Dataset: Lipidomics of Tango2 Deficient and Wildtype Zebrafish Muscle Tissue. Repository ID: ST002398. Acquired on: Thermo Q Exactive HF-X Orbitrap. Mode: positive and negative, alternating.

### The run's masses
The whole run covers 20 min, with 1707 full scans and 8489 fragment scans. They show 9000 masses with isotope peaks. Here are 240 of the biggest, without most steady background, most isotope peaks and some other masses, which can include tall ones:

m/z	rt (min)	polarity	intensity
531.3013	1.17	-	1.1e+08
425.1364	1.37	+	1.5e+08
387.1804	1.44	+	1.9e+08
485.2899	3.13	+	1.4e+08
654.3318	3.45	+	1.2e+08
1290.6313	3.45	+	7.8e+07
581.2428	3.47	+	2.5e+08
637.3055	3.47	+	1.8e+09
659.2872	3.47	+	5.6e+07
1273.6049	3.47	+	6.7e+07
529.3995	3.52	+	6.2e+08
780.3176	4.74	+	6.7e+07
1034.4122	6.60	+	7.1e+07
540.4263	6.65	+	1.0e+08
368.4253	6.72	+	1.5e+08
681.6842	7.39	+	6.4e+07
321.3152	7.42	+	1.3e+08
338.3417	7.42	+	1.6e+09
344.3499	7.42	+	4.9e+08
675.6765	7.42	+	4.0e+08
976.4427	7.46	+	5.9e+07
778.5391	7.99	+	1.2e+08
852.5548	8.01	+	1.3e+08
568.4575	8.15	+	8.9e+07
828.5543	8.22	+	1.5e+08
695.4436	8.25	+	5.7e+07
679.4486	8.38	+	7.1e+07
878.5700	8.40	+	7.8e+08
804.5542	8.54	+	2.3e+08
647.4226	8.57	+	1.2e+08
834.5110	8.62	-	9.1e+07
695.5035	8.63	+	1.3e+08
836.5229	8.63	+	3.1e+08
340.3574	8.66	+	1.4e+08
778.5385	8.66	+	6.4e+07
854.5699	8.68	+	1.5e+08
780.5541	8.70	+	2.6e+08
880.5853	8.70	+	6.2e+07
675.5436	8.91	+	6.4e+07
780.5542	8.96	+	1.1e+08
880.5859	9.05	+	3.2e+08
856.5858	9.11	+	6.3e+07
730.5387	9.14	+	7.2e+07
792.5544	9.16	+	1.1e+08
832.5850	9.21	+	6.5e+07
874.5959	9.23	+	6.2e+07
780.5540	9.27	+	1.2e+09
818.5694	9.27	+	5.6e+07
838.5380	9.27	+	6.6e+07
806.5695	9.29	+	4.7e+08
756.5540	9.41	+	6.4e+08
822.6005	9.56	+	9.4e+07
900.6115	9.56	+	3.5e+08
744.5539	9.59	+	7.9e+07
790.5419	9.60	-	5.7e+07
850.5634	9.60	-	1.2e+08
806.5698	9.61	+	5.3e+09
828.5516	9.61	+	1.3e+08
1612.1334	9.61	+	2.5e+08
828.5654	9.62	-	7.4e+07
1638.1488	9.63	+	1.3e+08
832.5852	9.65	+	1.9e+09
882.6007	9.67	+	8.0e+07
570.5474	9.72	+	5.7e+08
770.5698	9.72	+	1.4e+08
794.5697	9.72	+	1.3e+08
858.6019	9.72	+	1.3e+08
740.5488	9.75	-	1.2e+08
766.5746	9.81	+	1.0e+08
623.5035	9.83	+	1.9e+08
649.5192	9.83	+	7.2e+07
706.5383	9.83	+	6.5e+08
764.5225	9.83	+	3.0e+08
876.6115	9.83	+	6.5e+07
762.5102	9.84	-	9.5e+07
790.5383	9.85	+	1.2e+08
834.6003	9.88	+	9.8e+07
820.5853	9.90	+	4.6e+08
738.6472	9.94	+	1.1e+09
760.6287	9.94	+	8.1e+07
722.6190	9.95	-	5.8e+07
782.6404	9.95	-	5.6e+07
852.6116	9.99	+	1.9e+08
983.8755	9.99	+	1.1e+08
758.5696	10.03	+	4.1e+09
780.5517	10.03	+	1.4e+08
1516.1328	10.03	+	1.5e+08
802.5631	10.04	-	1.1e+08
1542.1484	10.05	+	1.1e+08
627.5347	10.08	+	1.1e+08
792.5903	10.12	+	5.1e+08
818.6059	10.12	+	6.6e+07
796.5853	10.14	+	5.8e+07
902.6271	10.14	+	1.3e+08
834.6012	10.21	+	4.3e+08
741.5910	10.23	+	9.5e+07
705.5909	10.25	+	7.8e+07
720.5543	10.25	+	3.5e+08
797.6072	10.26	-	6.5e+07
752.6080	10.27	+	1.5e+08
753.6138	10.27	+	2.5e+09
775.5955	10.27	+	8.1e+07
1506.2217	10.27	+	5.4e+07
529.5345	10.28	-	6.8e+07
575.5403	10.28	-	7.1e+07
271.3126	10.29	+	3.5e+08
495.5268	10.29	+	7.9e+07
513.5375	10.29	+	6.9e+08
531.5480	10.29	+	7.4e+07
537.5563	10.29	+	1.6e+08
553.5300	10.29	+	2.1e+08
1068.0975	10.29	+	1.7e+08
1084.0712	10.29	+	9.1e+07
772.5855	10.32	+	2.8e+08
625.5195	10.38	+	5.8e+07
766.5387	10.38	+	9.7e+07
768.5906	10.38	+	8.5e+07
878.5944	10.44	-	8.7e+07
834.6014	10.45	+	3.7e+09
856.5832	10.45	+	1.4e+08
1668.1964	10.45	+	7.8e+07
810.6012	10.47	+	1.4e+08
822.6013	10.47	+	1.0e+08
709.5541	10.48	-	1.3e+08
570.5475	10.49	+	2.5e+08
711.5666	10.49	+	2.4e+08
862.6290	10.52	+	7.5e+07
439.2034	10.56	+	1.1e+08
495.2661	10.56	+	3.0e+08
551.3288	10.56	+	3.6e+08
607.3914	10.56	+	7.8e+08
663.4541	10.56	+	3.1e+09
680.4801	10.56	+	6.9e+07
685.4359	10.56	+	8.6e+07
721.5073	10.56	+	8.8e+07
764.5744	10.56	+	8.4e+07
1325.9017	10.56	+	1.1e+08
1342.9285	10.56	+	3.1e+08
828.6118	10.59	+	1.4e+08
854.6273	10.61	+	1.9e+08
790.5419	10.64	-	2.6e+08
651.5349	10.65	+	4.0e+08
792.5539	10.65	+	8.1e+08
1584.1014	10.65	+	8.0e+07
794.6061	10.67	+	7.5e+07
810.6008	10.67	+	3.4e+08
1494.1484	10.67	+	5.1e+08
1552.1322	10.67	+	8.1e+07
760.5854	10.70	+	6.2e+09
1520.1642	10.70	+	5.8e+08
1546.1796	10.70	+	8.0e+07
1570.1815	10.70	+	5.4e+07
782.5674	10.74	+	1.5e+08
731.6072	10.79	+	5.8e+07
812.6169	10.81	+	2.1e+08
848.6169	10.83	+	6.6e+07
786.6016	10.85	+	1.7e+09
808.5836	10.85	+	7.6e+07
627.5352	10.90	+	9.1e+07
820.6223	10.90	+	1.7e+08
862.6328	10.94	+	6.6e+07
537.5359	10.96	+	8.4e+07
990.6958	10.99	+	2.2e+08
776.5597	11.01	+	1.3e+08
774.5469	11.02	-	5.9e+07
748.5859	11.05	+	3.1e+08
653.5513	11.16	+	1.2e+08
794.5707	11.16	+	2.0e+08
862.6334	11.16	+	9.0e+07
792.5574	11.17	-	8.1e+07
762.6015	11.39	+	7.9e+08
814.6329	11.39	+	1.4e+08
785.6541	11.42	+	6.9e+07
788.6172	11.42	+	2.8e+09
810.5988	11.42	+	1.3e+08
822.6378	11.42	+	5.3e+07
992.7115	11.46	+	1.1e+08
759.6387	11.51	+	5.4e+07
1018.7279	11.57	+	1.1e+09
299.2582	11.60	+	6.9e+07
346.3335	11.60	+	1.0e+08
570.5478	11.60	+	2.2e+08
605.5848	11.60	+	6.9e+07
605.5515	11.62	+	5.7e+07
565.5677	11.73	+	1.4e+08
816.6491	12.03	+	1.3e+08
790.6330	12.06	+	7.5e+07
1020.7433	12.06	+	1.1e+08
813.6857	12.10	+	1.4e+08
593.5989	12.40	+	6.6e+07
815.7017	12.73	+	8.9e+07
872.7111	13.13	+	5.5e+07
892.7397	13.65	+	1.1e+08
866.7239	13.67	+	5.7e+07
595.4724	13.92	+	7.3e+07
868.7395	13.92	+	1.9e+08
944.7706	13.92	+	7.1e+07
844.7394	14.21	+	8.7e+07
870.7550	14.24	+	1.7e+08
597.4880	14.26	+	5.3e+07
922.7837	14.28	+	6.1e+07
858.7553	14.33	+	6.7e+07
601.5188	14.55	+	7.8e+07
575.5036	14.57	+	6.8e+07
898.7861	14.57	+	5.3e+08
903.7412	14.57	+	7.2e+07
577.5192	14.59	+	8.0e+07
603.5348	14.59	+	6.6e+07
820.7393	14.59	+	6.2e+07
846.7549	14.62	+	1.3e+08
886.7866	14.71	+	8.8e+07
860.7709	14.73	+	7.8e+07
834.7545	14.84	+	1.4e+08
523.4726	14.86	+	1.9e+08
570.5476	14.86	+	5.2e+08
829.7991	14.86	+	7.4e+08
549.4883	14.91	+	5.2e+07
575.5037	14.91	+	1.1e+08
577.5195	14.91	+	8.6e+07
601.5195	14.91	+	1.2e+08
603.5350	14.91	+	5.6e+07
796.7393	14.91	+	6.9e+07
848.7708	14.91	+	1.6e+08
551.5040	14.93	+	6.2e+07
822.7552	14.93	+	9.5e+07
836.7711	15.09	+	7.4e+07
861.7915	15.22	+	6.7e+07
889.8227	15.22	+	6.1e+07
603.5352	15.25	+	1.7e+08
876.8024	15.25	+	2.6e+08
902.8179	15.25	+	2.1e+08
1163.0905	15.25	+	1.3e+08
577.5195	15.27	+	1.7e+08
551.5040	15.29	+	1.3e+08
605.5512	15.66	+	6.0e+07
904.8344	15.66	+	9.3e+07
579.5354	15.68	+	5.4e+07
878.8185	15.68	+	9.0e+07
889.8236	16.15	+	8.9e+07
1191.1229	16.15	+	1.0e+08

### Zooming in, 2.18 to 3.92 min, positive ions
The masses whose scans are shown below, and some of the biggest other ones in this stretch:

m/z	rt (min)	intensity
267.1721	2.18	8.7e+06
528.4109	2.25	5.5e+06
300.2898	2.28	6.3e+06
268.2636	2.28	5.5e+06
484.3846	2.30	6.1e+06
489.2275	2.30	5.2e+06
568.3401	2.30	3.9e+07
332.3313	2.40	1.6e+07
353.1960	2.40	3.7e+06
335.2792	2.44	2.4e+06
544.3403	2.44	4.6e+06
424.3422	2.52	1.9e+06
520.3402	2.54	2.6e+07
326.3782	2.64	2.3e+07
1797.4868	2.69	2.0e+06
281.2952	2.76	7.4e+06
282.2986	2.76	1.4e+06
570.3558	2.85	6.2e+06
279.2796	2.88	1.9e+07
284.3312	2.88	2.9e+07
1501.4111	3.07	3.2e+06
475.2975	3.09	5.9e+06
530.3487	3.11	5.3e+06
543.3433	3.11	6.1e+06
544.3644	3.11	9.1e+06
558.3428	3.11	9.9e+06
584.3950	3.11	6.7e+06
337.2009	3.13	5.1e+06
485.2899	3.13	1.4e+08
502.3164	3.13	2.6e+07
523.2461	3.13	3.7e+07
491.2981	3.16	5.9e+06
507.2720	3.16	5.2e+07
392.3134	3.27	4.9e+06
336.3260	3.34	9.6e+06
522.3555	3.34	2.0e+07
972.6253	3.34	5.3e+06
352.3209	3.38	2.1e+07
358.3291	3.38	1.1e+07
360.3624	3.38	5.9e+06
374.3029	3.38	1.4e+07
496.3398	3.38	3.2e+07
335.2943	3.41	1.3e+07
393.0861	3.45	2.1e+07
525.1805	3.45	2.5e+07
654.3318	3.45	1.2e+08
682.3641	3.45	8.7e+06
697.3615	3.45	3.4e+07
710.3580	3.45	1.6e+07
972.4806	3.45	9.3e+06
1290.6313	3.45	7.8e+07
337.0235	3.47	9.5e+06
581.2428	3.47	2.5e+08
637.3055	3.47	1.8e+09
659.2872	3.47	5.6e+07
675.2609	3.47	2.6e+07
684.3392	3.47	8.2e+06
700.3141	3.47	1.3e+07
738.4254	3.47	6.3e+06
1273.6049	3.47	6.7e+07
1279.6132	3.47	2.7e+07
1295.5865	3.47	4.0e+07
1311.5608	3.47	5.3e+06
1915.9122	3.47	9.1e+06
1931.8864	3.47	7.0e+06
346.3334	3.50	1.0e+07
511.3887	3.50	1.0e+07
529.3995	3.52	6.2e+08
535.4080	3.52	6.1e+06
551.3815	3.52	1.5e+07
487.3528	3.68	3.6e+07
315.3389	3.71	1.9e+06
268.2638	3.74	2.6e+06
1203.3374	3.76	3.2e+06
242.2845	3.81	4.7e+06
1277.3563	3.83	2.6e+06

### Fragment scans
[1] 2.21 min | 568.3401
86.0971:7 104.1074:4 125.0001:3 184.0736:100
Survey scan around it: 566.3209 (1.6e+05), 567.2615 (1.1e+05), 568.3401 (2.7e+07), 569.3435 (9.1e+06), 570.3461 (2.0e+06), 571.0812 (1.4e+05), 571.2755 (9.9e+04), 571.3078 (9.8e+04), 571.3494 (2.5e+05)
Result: Level 3: LPC 22:6 | C30H50NO7P | [M+H]+.
Fragment ions: 184.0736 C5H15NO4P+ | 104.1074 C5H14NO+ | 86.0971 C5H12N+

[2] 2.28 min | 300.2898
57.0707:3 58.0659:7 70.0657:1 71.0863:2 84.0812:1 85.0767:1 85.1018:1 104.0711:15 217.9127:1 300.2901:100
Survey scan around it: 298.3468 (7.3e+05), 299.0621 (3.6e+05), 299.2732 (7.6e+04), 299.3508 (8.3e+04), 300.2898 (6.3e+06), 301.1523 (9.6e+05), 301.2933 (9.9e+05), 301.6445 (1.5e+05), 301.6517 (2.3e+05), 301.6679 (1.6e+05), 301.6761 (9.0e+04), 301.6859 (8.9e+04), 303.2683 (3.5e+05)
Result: Ion formula C18H38NO2+; adduct and structure open. (p = 1.00).
Fragment ions: 300.2901 precursor | 104.0711 C4H10NO2+ | 85.1018 C6H13+ | 84.0812 C5H10N+ | 71.0863 C5H11+ | 58.0659 C3H8N+ | 57.0707 C4H9+
Structure candidates, most likely first: laurcetium, CCCCCCCCCCCC[N+](C)(C)CC(=O)OCC as [M]+, p=6% | carboxymethyl-dimethyl-tetradecylazanium, CCCCCCCCCCCCCC[N+](C)(C)CC(=O)O as [M+H]+, p=4% | other, p=90%

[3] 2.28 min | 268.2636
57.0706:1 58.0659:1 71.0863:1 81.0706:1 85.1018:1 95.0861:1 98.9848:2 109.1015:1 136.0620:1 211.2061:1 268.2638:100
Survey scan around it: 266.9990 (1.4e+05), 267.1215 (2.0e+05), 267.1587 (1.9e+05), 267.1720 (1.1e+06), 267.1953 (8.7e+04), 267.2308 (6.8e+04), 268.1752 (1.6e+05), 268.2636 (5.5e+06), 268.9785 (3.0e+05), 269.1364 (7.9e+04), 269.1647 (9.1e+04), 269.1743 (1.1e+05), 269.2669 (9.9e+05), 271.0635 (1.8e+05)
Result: Ion formula C17H34NO+; adduct and structure open. (p = 0.93).
Fragment ions: 268.2638 precursor | 211.2061 C14H27O+ | 109.1015 C8H13+ | 95.0861 C7H11+ | 85.1018 C6H13+ | 81.0706 C6H9+ | 71.0863 C5H11+ | 58.0659 C3H8N+ | 57.0706 C4H9+

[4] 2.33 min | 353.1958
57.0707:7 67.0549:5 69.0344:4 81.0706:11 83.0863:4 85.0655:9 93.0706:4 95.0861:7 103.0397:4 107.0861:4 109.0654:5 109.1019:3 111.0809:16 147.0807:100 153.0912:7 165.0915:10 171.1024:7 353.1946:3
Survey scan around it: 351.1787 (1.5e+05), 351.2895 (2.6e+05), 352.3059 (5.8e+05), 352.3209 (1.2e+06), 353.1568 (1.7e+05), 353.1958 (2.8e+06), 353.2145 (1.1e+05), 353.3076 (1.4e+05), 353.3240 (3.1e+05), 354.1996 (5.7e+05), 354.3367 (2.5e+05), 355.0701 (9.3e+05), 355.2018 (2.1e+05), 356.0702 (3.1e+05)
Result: C19H29O6+; most likely C19H28O6 as [M+H]+. No structure assigned. (p = 0.75).
Fragment ions: 353.1946 precursor | 171.1024 C9H15O3+ | 165.0915 C10H13O2+ | 153.0912 C9H13O2+ | 147.0807 C10H11O+ | 111.0809 C7H11O+ | 109.0654 C7H9O+ | 107.0861 C8H11+ | 95.0861 C7H11+ | 93.0706 C7H9+ | 85.0655 C5H9O+ | 83.0863 C6H11+ | 81.0706 C6H9+ | 67.0549 C5H7+ | 57.0707 C4H9+

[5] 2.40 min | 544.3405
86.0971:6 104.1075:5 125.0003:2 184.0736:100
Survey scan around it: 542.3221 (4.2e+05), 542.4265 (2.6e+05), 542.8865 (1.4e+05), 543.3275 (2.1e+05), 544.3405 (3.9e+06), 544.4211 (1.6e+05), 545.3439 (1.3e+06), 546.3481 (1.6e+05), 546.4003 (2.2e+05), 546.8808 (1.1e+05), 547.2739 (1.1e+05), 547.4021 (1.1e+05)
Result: Fragments are those of a lysophosphatidylcholine. Mass fits LPC 20:4, C28H50NO7P, as [M+H]+.
Fragment ions: 184.0736 C5H15NO4P+ | 104.1075 C5H14NO+ | 86.0971 C5H12N+

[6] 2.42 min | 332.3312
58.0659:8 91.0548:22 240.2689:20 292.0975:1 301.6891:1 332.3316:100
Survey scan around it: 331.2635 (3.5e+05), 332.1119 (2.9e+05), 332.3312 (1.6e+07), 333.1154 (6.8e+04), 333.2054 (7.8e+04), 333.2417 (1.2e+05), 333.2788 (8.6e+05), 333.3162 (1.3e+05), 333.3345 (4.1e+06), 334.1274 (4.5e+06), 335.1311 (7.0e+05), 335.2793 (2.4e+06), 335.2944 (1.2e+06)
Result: [M]+ of C23H42N: Benzyl-dimethyl-tetradecylammonium, CCCCCCCCCCCCCC[N+](C)(C)Cc1ccccc1, or an isomer much like it. (p = 0.97). Class: Benzene and substituted derivatives.
Fragment ions: 332.3316 precursor | 240.2689 C16H34N+ | 91.0548 C7H7+ | 58.0659 C3H8N+

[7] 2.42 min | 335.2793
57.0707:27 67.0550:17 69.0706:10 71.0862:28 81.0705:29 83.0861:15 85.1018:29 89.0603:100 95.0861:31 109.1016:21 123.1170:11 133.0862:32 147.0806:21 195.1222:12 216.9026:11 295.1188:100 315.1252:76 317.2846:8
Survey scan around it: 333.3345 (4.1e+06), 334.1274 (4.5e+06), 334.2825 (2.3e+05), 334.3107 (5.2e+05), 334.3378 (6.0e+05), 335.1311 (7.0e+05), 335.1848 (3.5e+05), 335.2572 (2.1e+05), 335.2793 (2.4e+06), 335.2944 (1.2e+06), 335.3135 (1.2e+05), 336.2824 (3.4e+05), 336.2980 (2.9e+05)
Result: C18H39O5+; most likely C18H38O5 as [M+H]+. No structure assigned. (p = 0.94) Class: Organooxygen compounds. The spectrum may be mixed.
Fragment ions: 123.1170 C9H15+ | 109.1016 C8H13+ | 95.0861 C7H11+ | 85.1018 C6H13+ | 83.0861 C6H11+ | 81.0705 C6H9+ | 71.0862 C5H11+ | 69.0706 C5H9+ | 67.0550 C5H7+ | 57.0707 C4H9+
Structure candidates for C18H38O5 [M+H]+, most likely first: 2-[2-[2-(2-decoxyethoxy)ethoxy]ethoxy]ethanol, CCCCCCCCCCOCCOCCOCCOCCO, p=41% | other, p=59%

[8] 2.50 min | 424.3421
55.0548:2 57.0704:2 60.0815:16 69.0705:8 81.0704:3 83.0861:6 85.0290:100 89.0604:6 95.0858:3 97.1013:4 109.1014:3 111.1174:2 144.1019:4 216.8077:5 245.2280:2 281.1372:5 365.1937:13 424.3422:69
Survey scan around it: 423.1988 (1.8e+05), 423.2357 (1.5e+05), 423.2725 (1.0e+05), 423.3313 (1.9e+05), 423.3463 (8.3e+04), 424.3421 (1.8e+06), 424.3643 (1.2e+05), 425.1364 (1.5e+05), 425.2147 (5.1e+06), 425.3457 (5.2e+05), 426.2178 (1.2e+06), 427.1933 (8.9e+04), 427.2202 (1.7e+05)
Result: Ion formula C25H46NO4+; adduct and structure open. (p = 1.00). Class: Fatty Acyls.
Fragment ions: 424.3422 precursor | 144.1019 C7H14NO2+ | 97.1013 C7H13+ | 85.0290 C4H5O2+ | 83.0861 C6H11+ | 69.0705 C5H9+ | 60.0815 C3H10N+

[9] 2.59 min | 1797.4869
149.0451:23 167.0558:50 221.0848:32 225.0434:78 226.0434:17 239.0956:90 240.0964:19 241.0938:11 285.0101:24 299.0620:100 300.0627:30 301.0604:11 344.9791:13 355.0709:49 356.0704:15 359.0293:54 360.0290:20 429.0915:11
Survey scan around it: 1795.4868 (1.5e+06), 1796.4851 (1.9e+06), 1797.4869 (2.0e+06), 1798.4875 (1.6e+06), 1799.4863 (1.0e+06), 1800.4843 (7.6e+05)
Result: Reads as siloxane background ion. (p = 0.95)

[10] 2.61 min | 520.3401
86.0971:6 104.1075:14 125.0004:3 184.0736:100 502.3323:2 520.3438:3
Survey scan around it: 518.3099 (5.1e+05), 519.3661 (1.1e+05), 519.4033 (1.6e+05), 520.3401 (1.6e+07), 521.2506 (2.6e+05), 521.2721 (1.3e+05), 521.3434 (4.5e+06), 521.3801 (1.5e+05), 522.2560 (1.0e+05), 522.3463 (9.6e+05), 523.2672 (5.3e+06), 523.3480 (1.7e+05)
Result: Level 3: LPC 18:2 | C26H50NO7P | [M+H]+.
Fragment ions: 520.3438 precursor | 184.0736 C5H15NO4P+ | 104.1075 C5H14NO+ | 86.0971 C5H12N+

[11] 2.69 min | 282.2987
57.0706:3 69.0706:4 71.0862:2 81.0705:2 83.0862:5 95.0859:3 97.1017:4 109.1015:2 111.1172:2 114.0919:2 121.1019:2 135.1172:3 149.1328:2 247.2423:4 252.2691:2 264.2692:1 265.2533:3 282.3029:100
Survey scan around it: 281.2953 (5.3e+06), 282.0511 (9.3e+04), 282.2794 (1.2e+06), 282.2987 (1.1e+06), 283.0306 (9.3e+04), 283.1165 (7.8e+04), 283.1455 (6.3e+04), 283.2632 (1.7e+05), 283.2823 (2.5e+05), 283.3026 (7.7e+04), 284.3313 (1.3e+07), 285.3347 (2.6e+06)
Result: Small ions: 81.0705 C6H9+, 71.0862 C5H11+, 69.0706 C5H9+, 57.0706 C4H9+. Formula: undetermined. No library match. The spectrum may be mixed.

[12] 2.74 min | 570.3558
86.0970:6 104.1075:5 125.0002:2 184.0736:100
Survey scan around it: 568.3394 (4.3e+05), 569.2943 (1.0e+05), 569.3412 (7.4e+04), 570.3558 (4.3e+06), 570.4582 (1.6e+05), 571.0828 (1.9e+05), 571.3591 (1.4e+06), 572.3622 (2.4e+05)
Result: Lipid: LPC 22:5 (C30H52NO7P, [M+H]+).
Fragment ions: 184.0736 C5H15NO4P+ | 104.1075 C5H14NO+ | 86.0970 C5H12N+

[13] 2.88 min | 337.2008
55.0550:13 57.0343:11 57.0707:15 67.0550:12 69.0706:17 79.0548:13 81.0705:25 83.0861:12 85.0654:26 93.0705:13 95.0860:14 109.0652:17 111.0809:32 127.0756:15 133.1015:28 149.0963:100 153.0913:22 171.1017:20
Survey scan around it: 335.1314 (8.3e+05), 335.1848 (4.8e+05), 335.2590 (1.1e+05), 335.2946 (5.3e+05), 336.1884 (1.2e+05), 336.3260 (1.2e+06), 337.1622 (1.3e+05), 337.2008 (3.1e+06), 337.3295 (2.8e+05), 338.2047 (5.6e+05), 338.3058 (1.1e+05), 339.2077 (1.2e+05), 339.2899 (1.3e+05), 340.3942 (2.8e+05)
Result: Ion formula C19H29O5+; adduct and structure open. May be an in-source fragment. (p = 0.99).
Fragment ions: 171.1017 C9H15O3+ | 153.0913 C9H13O2+ | 149.0963 C10H13O+ | 133.1015 C10H13+ | 127.0756 C7H11O2+ | 111.0809 C7H11O+ | 109.0652 C7H9O+ | 95.0860 C7H11+ | 93.0705 C7H9+ | 85.0654 C5H9O+ | 83.0861 C6H11+ | 81.0705 C6H9+ | 79.0548 C6H7+ | 69.0706 C5H9+ | 67.0550 C5H7+ | 57.0707 C4H9+ | 57.0343 C3H5O+ | 55.0550 C4H7+

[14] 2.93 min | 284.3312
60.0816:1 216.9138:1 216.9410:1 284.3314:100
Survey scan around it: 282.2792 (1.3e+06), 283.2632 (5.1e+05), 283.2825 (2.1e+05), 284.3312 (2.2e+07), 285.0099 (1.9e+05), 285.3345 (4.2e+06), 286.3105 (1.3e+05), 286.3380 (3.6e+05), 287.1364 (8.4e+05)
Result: Ion formula C19H42N+; adduct and structure open. (p = 1.00). Class: Organonitrogen compounds.
Fragment ions: 284.3314 precursor | 60.0816 C3H10N+

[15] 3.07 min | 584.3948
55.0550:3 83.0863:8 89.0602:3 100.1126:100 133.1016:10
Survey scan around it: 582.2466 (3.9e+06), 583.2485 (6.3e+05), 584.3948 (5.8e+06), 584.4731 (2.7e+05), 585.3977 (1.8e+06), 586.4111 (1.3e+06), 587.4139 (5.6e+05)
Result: Level 4: C35H54NO6+.
Fragment ions: 133.1016 C10H13+ | 100.1126 C6H14N+ | 83.0863 C6H11+

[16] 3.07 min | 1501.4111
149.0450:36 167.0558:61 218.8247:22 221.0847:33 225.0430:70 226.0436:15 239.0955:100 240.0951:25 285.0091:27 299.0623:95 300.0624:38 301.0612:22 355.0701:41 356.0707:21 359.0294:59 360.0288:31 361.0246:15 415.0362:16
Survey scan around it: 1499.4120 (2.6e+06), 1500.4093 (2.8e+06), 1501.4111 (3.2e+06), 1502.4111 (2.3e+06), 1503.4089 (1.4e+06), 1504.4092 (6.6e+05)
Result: Reads as siloxane background ion. (p = 0.95)

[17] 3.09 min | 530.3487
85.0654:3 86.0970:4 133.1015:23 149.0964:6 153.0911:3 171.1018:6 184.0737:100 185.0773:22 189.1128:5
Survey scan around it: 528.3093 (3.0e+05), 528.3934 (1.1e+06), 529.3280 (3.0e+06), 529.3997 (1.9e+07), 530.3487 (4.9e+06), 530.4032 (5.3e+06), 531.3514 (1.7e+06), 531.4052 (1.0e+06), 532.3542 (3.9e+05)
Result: Small ions: 149.0964 C10H13O+, 133.1015 C10H13+. Formula: undetermined. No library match. The spectrum may be mixed.

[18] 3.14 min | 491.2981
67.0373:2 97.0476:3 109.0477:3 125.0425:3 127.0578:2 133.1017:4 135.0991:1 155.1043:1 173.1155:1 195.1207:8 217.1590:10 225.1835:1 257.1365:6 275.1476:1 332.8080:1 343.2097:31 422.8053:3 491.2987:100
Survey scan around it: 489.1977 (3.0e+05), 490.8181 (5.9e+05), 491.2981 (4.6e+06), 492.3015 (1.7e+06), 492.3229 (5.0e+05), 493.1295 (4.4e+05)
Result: Small ions: 133.1017 C10H13+. Formula: undetermined. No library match.

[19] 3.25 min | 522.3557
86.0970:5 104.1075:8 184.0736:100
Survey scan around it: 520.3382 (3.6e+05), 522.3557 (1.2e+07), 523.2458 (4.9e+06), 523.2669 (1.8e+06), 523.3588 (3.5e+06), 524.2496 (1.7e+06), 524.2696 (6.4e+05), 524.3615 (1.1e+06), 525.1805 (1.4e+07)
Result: Fragments are those of a lysophosphatidylcholine. Mass fits LPC 18:1, C26H52NO7P, as [M+H]+.
Fragment ions: 184.0736 C5H15NO4P+ | 104.1075 C5H14NO+ | 86.0970 C5H12N+

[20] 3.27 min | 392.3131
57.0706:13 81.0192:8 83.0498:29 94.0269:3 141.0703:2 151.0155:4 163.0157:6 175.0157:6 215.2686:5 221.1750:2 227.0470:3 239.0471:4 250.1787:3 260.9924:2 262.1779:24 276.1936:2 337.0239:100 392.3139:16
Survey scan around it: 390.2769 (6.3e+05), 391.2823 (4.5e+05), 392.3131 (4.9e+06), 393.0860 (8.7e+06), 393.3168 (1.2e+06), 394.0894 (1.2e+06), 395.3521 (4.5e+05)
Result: Small ions: 83.0498 C5H7O+, 57.0706 C4H9+. Formula: undetermined. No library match.

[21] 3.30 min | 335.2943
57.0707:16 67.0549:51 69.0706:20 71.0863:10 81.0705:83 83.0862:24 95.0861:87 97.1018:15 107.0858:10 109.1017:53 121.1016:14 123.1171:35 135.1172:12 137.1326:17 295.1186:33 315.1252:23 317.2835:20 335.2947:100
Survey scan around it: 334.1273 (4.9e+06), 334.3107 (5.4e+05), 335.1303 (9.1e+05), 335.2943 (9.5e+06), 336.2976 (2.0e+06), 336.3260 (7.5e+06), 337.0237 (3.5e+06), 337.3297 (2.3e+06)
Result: Ion formula C22H39O2+; adduct and structure open. (p = 1.00).
Fragment ions: 335.2947 precursor | 137.1326 C10H17+ | 135.1172 C10H15+ | 123.1171 C9H15+ | 121.1016 C9H13+ | 109.1017 C8H13+ | 107.0858 C8H11+ | 97.1018 C7H13+ | 95.0861 C7H11+ | 83.0862 C6H11+ | 81.0705 C6H9+ | 71.0863 C5H11+ | 69.0706 C5H9+ | 67.0549 C5H7+ | 57.0707 C4H9+

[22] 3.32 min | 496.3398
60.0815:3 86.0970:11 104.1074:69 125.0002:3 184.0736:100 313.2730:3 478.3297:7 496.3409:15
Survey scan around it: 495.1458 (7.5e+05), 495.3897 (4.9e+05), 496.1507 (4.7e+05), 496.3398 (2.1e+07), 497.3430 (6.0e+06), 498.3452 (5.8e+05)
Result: Lipid: LPC 16:0 (C24H50NO7P, [M+H]+).
Fragment ions: 496.3409 precursor | 478.3297 C24H49NO6P+ | 184.0736 C5H15NO4P+ | 104.1074 C5H14NO+ | 86.0970 C5H12N+

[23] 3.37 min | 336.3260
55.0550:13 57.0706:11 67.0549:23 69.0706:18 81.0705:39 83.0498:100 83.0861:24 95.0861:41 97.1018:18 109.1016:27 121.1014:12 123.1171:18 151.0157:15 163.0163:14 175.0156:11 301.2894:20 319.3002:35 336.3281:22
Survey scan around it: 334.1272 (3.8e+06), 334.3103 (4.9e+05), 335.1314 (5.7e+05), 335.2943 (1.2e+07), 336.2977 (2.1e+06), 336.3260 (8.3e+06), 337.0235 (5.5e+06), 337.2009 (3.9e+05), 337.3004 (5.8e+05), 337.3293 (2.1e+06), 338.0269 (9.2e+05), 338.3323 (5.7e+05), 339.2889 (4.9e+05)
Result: Best ion formula, uncertain: C22H42NO+. This spectrum alone may not be enough to confirm it. (p = 0.73).
Fragment ions: 336.3281 precursor | 319.3002 C22H39O+ | 301.2894 C22H37+ | 123.1171 C9H15+ | 121.1014 C9H13+ | 109.1016 C8H13+ | 97.1018 C7H13+ | 95.0861 C7H11+ | 83.0861 C6H11+ | 83.0498 C5H7O+ | 81.0705 C6H9+ | 69.0706 C5H9+ | 67.0549 C5H7+ | 57.0706 C4H9+ | 55.0550 C4H7+

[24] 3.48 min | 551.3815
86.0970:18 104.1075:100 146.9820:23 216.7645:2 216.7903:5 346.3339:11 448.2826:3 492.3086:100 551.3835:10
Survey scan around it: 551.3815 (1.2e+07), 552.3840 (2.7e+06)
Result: Precursor loses C3H9N to 492.3086. Small ions: 104.1075 C5H14NO+, 86.0970 C5H12N+. Often a marker: 104.1075 (choline); isomers are possible. Formula: undetermined. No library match.

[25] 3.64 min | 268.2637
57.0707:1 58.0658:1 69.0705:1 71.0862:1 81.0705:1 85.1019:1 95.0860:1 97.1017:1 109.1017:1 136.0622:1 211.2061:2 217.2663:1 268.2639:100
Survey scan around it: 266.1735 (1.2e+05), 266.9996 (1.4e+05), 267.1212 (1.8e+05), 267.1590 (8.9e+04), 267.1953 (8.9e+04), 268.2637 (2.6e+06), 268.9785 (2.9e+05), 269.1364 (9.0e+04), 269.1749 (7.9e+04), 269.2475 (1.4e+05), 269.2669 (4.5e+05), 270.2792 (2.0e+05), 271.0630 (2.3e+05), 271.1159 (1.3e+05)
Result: Ion formula C17H34NO+; adduct and structure open. (p = 1.00).
Fragment ions: 268.2639 precursor | 211.2061 C14H27O+ | 109.1017 C8H13+ | 97.1017 C7H13+ | 95.0860 C7H11+ | 85.1019 C6H13+ | 81.0705 C6H9+ | 71.0862 C5H11+ | 69.0705 C5H9+ | 58.0658 C3H8N+ | 57.0707 C4H9+

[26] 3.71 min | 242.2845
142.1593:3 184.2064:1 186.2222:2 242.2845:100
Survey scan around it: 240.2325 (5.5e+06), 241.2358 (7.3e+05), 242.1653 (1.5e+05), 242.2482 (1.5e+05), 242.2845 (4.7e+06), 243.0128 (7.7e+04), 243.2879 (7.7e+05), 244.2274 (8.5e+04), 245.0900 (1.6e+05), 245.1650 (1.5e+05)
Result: [M]+ of C16H36N; best candidate, uncertain: Tetrabutylammonium, CCCC[N+](CCCC)(CCCC)CCCC. (p = 0.54). Class: Organonitrogen compounds.
Fragment ions: 242.2845 precursor | 186.2222 C12H28N+ | 184.2064 C12H26N+ | 142.1593 C9H20N+
Structure candidates for C16H36N [M]+, most likely first: Tetrabutylammonium, CCCC[N+](CCCC)(CCCC)CCCC, p=54% | other, p=46%

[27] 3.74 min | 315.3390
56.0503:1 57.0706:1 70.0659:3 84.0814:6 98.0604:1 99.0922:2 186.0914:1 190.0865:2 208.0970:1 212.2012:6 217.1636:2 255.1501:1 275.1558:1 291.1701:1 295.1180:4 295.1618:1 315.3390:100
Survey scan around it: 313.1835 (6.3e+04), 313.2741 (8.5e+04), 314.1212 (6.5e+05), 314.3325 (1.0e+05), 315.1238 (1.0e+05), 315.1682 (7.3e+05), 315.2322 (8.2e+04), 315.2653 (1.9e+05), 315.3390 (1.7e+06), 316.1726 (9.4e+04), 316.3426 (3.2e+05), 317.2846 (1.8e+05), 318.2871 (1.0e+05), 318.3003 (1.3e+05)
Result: Small ions: 99.0922 C5H11N2+, 98.0604 C5H8NO+, 84.0814 C5H10N+, 70.0659 C4H8N+, 57.0706 C4H9+, 56.0503 C3H6N+. Often a marker: 84.0814 (lysine or pipecolate immonium), 70.0659 (proline immonium); isomers are possible. Formula: undetermined. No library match.

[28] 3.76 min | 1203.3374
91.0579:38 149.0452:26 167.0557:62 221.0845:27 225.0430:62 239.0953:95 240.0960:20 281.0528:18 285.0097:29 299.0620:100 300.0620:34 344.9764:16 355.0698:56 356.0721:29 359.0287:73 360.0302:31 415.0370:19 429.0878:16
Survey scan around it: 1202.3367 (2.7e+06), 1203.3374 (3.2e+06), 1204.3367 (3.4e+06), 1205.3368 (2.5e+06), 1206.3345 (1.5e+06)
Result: Small ions: 149.0452 C5H9O5+. Formula: undetermined. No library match.

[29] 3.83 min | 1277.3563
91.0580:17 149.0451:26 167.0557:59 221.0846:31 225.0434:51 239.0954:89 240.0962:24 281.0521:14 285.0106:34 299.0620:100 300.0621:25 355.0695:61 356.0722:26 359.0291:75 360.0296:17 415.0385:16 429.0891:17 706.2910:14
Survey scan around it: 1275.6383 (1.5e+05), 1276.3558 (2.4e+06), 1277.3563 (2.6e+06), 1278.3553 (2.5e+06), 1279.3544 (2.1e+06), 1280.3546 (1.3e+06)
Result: Small ions: 149.0451 C5H9O5+. Formula: undetermined. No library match.

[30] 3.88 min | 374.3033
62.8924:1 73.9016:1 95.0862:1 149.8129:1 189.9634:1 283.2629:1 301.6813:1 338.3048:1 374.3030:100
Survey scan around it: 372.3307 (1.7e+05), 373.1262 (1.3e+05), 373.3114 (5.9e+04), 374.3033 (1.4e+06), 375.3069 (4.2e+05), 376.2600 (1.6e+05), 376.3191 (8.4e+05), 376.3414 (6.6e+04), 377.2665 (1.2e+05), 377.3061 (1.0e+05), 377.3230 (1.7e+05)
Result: Ion formula C22H41NNaO2+; adduct and structure open. This ion alone may not settle the call.

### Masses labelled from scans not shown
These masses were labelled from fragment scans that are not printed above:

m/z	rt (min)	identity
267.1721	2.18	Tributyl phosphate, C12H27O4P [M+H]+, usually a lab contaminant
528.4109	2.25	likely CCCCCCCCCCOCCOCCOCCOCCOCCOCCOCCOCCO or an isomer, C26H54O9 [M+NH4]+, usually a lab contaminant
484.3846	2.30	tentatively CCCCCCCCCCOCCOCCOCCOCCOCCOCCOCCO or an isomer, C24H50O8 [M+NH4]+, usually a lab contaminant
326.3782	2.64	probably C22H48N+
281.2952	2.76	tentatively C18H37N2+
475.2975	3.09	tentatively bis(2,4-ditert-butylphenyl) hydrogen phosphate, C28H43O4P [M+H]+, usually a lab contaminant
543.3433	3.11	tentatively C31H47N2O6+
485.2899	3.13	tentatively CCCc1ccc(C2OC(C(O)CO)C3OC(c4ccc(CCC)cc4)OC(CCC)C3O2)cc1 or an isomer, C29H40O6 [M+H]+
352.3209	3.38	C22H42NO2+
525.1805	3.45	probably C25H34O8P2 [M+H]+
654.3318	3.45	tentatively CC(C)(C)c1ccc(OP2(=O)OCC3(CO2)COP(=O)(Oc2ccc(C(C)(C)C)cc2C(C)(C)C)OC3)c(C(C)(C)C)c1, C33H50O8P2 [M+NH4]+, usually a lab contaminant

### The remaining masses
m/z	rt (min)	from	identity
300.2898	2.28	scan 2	C18H38NO2+
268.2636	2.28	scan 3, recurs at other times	C17H34NO+ (perhaps background, or a peak's tail)
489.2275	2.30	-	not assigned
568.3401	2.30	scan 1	LPC 22:6, C30H50NO7P [M+H]+
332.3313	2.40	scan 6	Benzyl-dimethyl-tetradecylammonium or an isomer, C23H42N [M]+, usually a lab contaminant
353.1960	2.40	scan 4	probably C19H28O6 [M+H]+
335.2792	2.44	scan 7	probably C18H38O5 [M+H]+ (the spectrum may be mixed)
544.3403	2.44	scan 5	LPC 20:4, C28H50NO7P [M+H]+
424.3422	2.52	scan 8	C25H46NO4+
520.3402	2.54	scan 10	LPC 18:2, C26H50NO7P [M+H]+
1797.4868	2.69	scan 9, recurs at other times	probably a siloxane background ion (perhaps background, or a peak's tail)
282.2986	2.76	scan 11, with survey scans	probably an isotope peak of 281.2952
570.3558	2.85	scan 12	LPC 22:5, C30H52NO7P [M+H]+
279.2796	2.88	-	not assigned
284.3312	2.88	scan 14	C19H42N+
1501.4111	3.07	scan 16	probably a siloxane background ion
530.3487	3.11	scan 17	not assigned
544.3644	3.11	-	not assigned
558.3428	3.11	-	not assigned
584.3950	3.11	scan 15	C35H54NO6+
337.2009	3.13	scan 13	C19H29O5+
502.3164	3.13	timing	probably [M+NH4]+ of the molecule that gives 485.2899 (C29H40O6)
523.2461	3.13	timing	probably [M+K]+ of the molecule that gives 485.2899 (C29H40O6)
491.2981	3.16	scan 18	not assigned
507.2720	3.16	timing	probably [M+Na]+ of the molecule that gives 485.2899 (C29H40O6)
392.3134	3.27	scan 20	not assigned
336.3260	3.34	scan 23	tentatively C22H42NO+
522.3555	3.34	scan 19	LPC 18:1, C26H52NO7P [M+H]+
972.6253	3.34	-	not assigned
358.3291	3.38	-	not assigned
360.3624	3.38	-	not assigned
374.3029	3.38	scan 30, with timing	probably [M+Na]+ of the molecule that gives 352.3209 (C22H41NO2)
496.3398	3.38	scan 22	LPC 16:0, C24H50NO7P [M+H]+
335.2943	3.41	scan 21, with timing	probably [M+H-NH3]+ of the molecule that gives 352.3209 (C22H41NO2)
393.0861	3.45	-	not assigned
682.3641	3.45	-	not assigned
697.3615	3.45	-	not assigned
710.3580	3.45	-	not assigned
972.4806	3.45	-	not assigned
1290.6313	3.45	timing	probably [2M+NH4]+ of the molecule that gives 654.3318 (C33H50O8P2), usually a lab contaminant
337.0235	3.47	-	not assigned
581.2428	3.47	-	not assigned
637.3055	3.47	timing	probably [M+H]+ of the molecule that gives 654.3318 (C33H50O8P2), usually a lab contaminant
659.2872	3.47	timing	probably [M+Na]+ of the molecule that gives 654.3318 (C33H50O8P2), usually a lab contaminant
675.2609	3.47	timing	probably [M+K]+ of the molecule that gives 654.3318 (C33H50O8P2), usually a lab contaminant
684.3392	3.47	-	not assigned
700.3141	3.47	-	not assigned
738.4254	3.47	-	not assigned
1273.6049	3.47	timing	probably [2M+H]+ of the molecule that gives 654.3318 (C33H50O8P2), usually a lab contaminant
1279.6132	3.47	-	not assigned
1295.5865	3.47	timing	probably [2M+Na]+ of the molecule that gives 654.3318 (C33H50O8P2), usually a lab contaminant
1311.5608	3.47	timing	probably [2M+K]+ of the molecule that gives 654.3318 (C33H50O8P2), usually a lab contaminant
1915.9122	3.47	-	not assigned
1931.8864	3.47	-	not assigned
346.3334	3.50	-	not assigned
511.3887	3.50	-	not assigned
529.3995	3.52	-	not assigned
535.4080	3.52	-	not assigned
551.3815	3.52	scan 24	not assigned
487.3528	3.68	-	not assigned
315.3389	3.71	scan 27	not assigned
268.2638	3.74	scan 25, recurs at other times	C17H34NO+ (perhaps background, or a peak's tail)
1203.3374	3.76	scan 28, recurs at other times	not assigned (perhaps background, or a peak's tail)
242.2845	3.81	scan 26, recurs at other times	tentatively Tetrabutylammonium, C16H36N [M]+, usually a lab contaminant (perhaps background, or a peak's tail)
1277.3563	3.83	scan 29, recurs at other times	not assigned (perhaps background, or a peak's tail)

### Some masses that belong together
- At 3.13 min, 4 masses probably come from one molecule, tentatively CCCc1ccc(C2OC(C(O)CO)C3OC(c4ccc(CCC)cc4)OC(CCC)C3O2)cc1 or an isomer (C29H40O6): 485.2899 [M+H]+, 507.2720 [M+Na]+, 502.3164 [M+NH4]+ and 523.2461 [M+K]+.
- At 3.38 min, 3 masses probably come from one molecule, C22H41NO2: 352.3209 [M+H]+, 374.3029 [M+Na]+ and 335.2943 [M+H-NH3]+.
- At 3.45 min, 8 masses probably come from one molecule, tentatively CC(C)(C)c1ccc(OP2(=O)OCC3(CO2)COP(=O)(Oc2ccc(C(C)(C)C)cc2C(C)(C)C)OC3)c(C(C)(C)C)c1 (C33H50O8P2), usually a lab contaminant: 654.3318 [M+NH4]+, 637.3055 [M+H]+, 659.2872 [M+Na]+, 675.2609 [M+K]+, 1273.6049 [2M+H]+, 1295.5865 [2M+Na]+, 1290.6313 [2M+NH4]+ and 1311.5608 [2M+K]+.